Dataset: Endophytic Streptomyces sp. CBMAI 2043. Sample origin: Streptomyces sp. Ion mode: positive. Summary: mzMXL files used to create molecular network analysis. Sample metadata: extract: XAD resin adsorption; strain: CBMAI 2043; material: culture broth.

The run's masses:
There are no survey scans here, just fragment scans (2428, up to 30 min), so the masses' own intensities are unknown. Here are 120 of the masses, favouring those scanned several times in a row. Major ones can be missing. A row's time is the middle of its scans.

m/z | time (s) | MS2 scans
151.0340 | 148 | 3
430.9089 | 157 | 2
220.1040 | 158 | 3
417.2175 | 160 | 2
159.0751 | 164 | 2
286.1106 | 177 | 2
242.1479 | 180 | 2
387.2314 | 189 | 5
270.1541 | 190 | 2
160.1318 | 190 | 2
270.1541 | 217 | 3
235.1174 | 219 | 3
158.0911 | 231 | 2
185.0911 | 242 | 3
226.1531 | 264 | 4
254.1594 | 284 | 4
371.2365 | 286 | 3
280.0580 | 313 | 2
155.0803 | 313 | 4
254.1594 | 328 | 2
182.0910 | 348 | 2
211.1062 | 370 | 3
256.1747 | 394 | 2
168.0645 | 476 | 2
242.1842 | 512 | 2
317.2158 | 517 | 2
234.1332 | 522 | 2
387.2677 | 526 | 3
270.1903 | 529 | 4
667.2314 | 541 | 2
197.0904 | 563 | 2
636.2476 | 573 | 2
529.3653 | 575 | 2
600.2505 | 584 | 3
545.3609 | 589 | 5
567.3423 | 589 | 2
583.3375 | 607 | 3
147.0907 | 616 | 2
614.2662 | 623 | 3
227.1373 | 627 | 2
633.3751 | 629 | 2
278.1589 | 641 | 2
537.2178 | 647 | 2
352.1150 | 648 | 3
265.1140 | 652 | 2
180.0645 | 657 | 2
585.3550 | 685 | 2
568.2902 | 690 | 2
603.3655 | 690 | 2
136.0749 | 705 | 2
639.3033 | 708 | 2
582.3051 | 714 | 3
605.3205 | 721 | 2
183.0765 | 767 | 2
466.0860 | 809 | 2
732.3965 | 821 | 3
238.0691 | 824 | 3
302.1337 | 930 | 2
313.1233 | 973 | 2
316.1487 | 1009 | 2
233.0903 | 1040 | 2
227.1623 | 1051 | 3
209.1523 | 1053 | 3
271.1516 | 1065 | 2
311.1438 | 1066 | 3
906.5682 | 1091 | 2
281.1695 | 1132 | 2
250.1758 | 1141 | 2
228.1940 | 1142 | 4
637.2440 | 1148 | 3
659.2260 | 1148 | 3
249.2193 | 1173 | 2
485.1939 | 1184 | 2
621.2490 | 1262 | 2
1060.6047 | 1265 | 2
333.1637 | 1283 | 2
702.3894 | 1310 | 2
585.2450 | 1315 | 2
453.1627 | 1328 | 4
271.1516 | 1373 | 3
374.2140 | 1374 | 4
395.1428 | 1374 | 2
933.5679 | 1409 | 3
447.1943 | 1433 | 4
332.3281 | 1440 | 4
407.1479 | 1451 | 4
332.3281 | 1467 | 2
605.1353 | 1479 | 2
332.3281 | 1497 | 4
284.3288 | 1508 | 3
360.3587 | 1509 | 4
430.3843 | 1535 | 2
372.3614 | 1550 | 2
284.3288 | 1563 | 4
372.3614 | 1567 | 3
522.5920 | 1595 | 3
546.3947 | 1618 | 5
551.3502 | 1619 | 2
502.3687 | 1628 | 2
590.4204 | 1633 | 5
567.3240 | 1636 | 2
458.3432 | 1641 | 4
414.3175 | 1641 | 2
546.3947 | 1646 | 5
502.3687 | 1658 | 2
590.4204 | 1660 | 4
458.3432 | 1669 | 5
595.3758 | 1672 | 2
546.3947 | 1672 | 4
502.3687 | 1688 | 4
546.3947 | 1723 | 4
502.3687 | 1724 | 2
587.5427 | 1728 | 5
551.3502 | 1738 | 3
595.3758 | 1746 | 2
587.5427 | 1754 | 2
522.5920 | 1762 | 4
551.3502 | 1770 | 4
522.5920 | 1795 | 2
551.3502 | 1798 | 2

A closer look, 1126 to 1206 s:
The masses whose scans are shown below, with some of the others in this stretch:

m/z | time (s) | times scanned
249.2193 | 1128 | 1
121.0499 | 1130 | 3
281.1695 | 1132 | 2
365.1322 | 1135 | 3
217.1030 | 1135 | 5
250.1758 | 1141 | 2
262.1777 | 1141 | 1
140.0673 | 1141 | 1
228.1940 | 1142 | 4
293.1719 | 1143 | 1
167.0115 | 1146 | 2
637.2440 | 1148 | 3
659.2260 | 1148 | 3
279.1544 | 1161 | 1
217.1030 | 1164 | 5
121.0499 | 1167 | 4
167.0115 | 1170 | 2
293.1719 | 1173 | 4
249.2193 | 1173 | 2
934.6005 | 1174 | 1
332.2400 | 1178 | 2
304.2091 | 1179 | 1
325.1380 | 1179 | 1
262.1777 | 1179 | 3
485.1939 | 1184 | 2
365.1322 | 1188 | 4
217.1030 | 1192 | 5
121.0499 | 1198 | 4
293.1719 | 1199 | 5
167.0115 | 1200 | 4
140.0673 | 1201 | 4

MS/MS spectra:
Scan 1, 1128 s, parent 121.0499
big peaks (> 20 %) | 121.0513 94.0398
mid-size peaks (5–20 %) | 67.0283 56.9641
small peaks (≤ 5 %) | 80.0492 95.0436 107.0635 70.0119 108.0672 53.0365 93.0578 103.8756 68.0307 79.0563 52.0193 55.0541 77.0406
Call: Ion C5H5N4+, likely [M+H]+ of C5H4N4; structure open. The call may need more than this one scan. Estimated probability 0.70.
Structure candidates for C5H4N4 [M+H]+, most likely first:
- 0.51 Purine, c1ncc2nc[nH]c2n1
- 0.49 other
Assigned peaks:
- 67.0283: C3H3N2+ (C2H2N2 lost)
- 94.0398: C4H4N3+ (HCN lost)
- 121.0513: C5H5N4+ precursor

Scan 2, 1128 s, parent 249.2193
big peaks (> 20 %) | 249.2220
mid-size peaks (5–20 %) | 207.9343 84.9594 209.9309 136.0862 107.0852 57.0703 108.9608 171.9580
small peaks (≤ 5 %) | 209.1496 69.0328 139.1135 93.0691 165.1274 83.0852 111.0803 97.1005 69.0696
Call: Ion formula probably C17H29O+.

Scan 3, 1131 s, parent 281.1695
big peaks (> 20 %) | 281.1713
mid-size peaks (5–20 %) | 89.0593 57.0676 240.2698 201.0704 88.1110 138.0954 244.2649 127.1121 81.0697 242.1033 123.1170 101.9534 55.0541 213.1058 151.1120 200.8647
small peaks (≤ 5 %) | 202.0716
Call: Ion formula probably C14H26NaO4+.

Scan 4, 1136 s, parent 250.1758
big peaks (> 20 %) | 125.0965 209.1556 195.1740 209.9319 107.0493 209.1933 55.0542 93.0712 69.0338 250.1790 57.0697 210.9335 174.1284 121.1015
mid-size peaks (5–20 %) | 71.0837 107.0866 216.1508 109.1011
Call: Composition C13H25NNaO2+; not identified further. This ion alone may not settle the call.

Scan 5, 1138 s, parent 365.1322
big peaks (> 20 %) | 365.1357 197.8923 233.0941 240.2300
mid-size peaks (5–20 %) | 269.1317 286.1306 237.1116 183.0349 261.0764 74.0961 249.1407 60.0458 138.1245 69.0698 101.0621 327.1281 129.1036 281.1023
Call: Precursor loses C5H8O4 to 233.0941. Small ions: 74.0961 C4H12N+, 69.0698 C5H9+. No confident formula. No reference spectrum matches.

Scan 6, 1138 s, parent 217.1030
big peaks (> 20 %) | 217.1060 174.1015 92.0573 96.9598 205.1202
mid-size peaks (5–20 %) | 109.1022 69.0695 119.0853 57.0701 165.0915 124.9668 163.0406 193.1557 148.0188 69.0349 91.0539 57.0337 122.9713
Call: Small ions: 119.0853 C9H11+, 91.0539 C7H7+, 57.0701 C4H9+. Possible markers: 91.0539 (benzyl or tropylium). No confident formula. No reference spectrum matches.

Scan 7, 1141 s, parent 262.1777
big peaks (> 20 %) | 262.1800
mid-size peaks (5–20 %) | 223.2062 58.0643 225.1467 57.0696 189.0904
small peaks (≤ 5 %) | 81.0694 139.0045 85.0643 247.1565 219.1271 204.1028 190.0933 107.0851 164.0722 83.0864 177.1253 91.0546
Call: Ion formula probably C16H24NO2+. Estimated probability 0.84.
Assigned peaks:
- 57.0696: C4H9+
- 58.0643: C3H8N+
- 81.0694: C6H9+
- 83.0864: C6H11+
- 85.0643: C5H9O+
- 91.0546: C7H7+
- 107.0851: C8H11+
- 189.0904: C12H13O2+ (C4H11N lost)
- 204.1028: C12H14NO2+ (C4H10 lost)
- 247.1565: C15H21NO2+•
- 262.1800: C16H24NO2+ precursor

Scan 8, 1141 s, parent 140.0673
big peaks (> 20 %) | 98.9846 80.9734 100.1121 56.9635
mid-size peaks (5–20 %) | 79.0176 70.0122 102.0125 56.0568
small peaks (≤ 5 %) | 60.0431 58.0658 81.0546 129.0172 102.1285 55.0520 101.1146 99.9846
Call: No confident formula. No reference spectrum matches.

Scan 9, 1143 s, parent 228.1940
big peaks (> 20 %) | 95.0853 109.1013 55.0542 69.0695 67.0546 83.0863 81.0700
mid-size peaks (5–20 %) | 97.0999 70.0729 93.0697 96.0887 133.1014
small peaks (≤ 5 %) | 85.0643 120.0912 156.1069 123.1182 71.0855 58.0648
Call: Composition C13H26NO2+; not identified further. Estimated probability 1.00.
Assigned peaks:
- 55.0542: C4H7+
- 67.0546: C5H7+
- 69.0695: C5H9+
- 81.0700: C6H9+
- 83.0863: C6H11+
- 85.0643: C5H9O+
- 93.0697: C7H9+
- 95.0853: C7H11+
- 109.1013: C8H13+
- 133.1014: C10H13+

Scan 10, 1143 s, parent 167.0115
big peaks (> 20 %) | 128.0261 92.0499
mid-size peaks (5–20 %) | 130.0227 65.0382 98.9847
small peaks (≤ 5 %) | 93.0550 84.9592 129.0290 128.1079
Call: Small ions: 92.0499 C6H6N+. No confident formula. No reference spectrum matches.

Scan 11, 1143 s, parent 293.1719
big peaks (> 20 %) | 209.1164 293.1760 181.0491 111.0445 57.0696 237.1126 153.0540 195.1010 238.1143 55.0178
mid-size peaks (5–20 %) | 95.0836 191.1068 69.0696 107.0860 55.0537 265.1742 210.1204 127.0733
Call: Ion formula probably C17H25O4+. A better scan would help confirm this. Estimated probability 0.81.
Assigned peaks:
- 55.0178: C3H3O+
- 55.0537: C4H7+
- 57.0696: C4H9+
- 69.0696: C5H9+
- 107.0860: C8H11+
- 111.0445: C6H7O2+
- 153.0540: C8H9O3+
- 181.0491: C9H9O4+
- 191.1068: C12H15O2+
- 195.1010: C11H15O3+ (C6H10O lost)
- 209.1164: C12H17O3+ (C5H8O lost)
- 237.1126: C13H17O4+ (C4H8 lost)
- 293.1760: C17H25O4+ precursor

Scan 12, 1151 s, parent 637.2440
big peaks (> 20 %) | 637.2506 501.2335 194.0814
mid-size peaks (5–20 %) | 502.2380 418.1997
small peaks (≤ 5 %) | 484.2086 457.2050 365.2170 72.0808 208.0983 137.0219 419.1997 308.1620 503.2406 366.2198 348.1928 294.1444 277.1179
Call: Ion C32H37N4O10+, likely [M+H]+ of C32H36N4O10; structure open. Estimated probability 0.94.
Structure candidates for C32H36N4O10 [M+H]+, most likely first:
- 0.50 Agrobactin, CC1OC(c2cccc(O)c2O)=NC1C(=O)N(CCCCNC(=O)c1cccc(O)c1O)CCCNC(=O)c1cccc(O)c1O
- 0.50 other
Assigned peaks:
- 72.0808: C4H10N+
- 194.0814: C10H12NO3+
- 277.1179: C14H17N2O4+
- 294.1444: C14H20N3O4+
- 348.1928: C18H26N3O4+
- 419.1997: C30H27O2+
- 484.2086: C25H30N3O7+
- 501.2335: C25H33N4O7+
- 637.2506: C32H37N4O10+ precursor

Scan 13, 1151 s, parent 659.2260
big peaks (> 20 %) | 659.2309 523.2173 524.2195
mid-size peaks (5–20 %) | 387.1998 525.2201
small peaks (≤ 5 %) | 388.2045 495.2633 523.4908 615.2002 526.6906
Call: Comes out with scan 12, and the two masses fit one molecule, C32H36N4O10, as [M+H]+ there and [M+Na]+ here. The ion is then C32H36N4NaO10+.
Structure candidates for C32H36N4O10 [M+Na]+, most likely first:
- 0.48 Agrobactin, CC1OC(c2cccc(O)c2O)=NC1C(=O)N(CCCCNC(=O)c1cccc(O)c1O)CCCNC(=O)c1cccc(O)c1O
- 0.52 other

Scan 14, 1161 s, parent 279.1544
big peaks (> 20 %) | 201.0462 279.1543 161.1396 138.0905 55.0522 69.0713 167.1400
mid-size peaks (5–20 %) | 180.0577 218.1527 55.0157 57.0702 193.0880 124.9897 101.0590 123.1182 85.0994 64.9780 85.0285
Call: Small ions: 161.1396 C6H17N4O+, 85.0285 C4H5O2+, 57.0702 C4H9+. No confident formula. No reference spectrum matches.

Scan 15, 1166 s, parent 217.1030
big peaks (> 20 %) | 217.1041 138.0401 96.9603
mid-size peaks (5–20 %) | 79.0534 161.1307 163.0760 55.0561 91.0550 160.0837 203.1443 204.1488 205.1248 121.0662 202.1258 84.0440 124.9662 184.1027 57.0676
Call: No confident formula. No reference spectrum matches.

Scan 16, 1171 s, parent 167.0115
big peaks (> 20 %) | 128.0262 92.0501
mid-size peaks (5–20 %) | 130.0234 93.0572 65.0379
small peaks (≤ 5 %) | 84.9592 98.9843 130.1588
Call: No confident formula. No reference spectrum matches.

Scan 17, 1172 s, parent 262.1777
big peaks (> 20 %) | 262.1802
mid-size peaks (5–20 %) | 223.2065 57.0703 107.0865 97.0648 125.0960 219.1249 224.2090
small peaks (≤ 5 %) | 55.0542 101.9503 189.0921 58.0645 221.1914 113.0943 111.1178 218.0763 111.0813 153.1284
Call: Ion formula probably C16H24NO2+. Estimated probability 0.86.
Assigned peaks:
- 55.0542: C4H7+
- 57.0703: C4H9+
- 58.0645: C3H8N+
- 97.0648: C6H9O+
- 107.0865: C8H11+
- 111.0813: C7H11O+
- 111.1178: C8H15+
- 125.0960: C8H13O+
- 153.1284: C10H17O+
- 189.0921: C12H13O2+ (C4H11N lost)
- 219.1249: C13H17NO2+•
- 262.1802: C16H24NO2+ precursor

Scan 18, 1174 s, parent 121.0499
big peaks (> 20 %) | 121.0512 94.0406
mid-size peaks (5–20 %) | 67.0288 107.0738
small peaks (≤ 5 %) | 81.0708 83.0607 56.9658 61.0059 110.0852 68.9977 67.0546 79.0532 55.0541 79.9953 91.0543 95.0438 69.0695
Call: [M+H]+ of C5H4N4, probably Purine, c1ncc2nc[nH]c2n1. A better scan would help confirm this. Estimated probability 0.80.
Structure candidates for C5H4N4 [M+H]+, most likely first:
- 0.80 Purine, c1ncc2nc[nH]c2n1
- 0.20 other
Assigned peaks:
- 67.0288: C3H3N2+ (C2H2N2 lost)
- 94.0406: C4H4N3+ (HCN lost)
- 121.0512: C5H5N4+ precursor

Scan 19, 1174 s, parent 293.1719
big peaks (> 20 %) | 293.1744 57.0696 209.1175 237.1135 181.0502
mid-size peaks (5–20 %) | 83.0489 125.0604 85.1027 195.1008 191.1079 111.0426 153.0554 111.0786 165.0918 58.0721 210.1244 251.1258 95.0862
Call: Composition C17H25O4+; not identified further. A better scan would help confirm this. Estimated probability 0.95.
Assigned peaks:
- 57.0696: C4H9+
- 83.0489: C5H7O+
- 95.0862: C7H11+
- 125.0604: C7H9O2+
- 153.0554: C8H9O3+
- 165.0918: C10H13O2+
- 181.0502: C9H9O4+
- 195.1008: C11H15O3+ (C6H10O lost)
- 209.1175: C12H17O3+ (C5H8O lost)
- 210.1244: C12H18O3+•
- 237.1135: C13H17O4+ (C4H8 lost)
- 293.1744: C17H25O4+ precursor

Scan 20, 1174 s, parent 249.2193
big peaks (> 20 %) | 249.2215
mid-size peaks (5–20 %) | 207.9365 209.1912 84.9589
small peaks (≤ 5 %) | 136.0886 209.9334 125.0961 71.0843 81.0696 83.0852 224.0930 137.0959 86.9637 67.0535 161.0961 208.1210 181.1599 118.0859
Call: Ion formula probably C17H29O+. A better scan would help confirm this.

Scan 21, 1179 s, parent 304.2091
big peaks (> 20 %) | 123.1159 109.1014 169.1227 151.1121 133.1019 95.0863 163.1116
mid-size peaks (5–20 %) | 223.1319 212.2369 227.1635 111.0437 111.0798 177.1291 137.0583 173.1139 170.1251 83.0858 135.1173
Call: Small ions: 135.1173 C10H15+, 133.1019 C10H13+, 109.1014 C8H13+, 95.0863 C7H11+, 83.0858 C6H11+. No confident formula. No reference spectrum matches.

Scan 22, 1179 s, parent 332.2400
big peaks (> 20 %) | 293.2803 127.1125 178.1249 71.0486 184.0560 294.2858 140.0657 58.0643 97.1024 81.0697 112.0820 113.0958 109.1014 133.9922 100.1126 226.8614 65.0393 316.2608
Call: Small ions: 127.1125 C8H15O+, 109.1014 C8H13+, 100.1126 C6H14N+, 81.0697 C6H9+, 65.0393 C5H5+. No confident formula. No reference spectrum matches.

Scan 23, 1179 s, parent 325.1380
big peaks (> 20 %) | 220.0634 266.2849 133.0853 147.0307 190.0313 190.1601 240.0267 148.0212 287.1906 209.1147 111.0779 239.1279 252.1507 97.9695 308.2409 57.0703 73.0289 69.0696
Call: Small ions: 73.0289 C3H5O2+, 69.0696 C5H9+, 57.0703 C4H9+. No confident formula. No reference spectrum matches.

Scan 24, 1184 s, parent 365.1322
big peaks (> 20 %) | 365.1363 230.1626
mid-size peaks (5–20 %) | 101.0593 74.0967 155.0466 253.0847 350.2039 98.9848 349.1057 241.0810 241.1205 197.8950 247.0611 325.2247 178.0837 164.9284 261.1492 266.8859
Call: Small ions: 74.0967 C4H12N+. No confident formula. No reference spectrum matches.

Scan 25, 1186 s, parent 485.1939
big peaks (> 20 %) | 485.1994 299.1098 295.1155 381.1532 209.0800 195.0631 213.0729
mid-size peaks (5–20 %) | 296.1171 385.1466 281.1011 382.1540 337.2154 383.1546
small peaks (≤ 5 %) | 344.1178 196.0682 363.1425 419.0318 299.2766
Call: Ion C21H34NaO11+, likely [M+Na]+ of C21H34O11; structure open. Estimated probability 0.96.
Structure candidates for C21H34O11 [M+Na]+, most likely first:
- 0.23 COC(=O)CC(C)OC(=O)CC(C)OC(=O)CC(C)OC(=O)CC(C)OC(=O)CC(C)O (in silico)
- 0.77 other
Assigned peaks:
- 195.0631: C8H12NaO4+
- 209.0800: C11H13O4+
- 213.0729: C8H14NaO5+
- 295.1155: C13H20NaO6+
- 299.1098: C12H20NaO7+
- 385.1466: C16H26NaO9+
- 485.1994: C21H34NaO11+ precursor

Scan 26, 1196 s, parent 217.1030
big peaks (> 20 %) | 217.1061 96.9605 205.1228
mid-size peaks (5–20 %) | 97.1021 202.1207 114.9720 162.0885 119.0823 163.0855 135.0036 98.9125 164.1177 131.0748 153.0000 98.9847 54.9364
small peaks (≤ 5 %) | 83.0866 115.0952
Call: Small ions: 97.1021 C7H13+. No confident formula. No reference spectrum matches.

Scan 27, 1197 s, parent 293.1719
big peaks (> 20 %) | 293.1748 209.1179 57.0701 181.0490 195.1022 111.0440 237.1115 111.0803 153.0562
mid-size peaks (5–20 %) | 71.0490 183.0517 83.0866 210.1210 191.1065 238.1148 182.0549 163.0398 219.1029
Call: Ion C17H25O4+, likely [M+H]+ of C17H24O4; structure open. A better scan would help confirm this. Estimated probability 0.78.
Assigned peaks:
- 57.0701: C4H9+
- 71.0490: C4H7O+
- 111.0440: C6H7O2+
- 111.0803: C7H11O+
- 163.0398: C9H7O3+
- 181.0490: C9H9O4+
- 191.1065: C12H15O2+
- 195.1022: C11H15O3+ (C6H10O lost)
- 209.1179: C12H17O3+ (C5H8O lost)
- 237.1115: C13H17O4+ (C4H8 lost)
- 293.1748: C17H25O4+ precursor

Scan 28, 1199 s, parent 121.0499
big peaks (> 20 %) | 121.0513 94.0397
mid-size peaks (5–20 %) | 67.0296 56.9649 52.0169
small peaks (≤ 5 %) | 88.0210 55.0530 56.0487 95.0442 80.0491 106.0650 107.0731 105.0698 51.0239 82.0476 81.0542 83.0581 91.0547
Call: Ion C5H5N4+, likely [M+H]+ of C5H4N4; structure open. A better scan would help confirm this. Estimated probability 0.92.
Structure candidates for C5H4N4 [M+H]+, most likely first:
- 0.37 Purine, c1ncc2nc[nH]c2n1
- 0.08 4-aminopyrimidine-5-carbonitrile, N#Cc1cncnc1N
- 0.06 N=C1N=Cc2[nH]cnc21 (in silico)
- 0.06 1H-pyrrolo[2,3-d]imidazol-5-imine, N=C1C=c2[nH]cnc2=N1
- 0.03 1,5-dihydropyrazole-4,4-dicarbonitrile, N#CC1(C#N)C=NNC1
- 0.40 other
Assigned peaks:
- 67.0296: C3H3N2+ (C2H2N2 lost)
- 94.0397: C4H4N3+ (HCN lost)
- 121.0513: C5H5N4+ precursor

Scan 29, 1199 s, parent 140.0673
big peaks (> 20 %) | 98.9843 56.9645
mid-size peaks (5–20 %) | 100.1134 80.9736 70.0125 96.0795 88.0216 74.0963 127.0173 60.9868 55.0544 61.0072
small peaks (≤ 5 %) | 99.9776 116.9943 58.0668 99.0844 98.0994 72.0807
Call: Precursor loses CO2 to 96.0795. Small ions: 55.0544 C4H7+. No confident formula. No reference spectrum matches.

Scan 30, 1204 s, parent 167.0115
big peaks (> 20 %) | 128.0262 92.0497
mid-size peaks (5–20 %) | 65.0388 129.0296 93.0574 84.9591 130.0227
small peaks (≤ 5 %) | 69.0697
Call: Small ions: 92.0497 C6H6N+. No confident formula. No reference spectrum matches.

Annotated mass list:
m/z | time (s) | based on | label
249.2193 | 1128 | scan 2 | tentatively C17H29O+
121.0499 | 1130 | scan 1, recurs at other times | probably C5H4N4 [M+H]+ (perhaps background, or a peak's tail)
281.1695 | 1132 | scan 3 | tentatively C14H26NaO4+
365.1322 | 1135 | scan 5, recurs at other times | not assigned (perhaps background, or a peak's tail)
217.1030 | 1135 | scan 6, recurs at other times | not assigned (perhaps background, or a peak's tail)
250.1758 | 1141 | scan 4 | probably C13H25NNaO2+
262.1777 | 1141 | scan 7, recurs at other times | tentatively C16H24NO2+ (perhaps background, or a peak's tail)
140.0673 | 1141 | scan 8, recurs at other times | not assigned (perhaps background, or a peak's tail)
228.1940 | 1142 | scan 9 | C13H26NO2+
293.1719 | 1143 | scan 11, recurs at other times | tentatively C17H25O4+ (perhaps background, or a peak's tail)
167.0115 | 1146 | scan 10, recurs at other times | not assigned (perhaps background, or a peak's tail)
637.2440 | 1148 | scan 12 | probably C32H36N4O10 [M+H]+
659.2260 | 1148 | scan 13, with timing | probably [M+Na]+ of the molecule that gives 637.2440 (C32H36N4O10)
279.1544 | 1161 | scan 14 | not assigned
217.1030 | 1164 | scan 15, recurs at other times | not assigned (perhaps background, or a peak's tail)
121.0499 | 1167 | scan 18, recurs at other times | likely Purine, C5H4N4 [M+H]+ (perhaps background, or a peak's tail)
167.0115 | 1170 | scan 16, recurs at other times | not assigned (perhaps background, or a peak's tail)
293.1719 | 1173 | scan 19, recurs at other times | probably C17H25O4+ (perhaps background, or a peak's tail)
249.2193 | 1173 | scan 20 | tentatively C17H29O+
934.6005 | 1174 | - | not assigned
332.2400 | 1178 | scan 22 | not assigned
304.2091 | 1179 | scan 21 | not assigned
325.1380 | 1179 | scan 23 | not assigned
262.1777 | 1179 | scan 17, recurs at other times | tentatively C16H24NO2+ (perhaps background, or a peak's tail)
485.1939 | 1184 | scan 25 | probably C21H34O11 [M+Na]+
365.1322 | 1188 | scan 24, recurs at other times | not assigned (perhaps background, or a peak's tail)
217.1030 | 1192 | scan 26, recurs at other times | not assigned (perhaps background, or a peak's tail)
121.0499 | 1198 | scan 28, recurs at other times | probably C5H4N4 [M+H]+ (perhaps background, or a peak's tail)
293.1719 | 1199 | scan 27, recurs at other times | probably C17H24O4 [M+H]+ (perhaps background, or a peak's tail)
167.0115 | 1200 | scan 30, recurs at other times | not assigned (perhaps background, or a peak's tail)
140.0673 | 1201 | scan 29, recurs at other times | not assigned (perhaps background, or a peak's tail)

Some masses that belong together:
- At 1148 s, 2 masses probably come from one molecule, C32H36N4O10: 637.2440 [M+H]+ and 659.2260 [M+Na]+.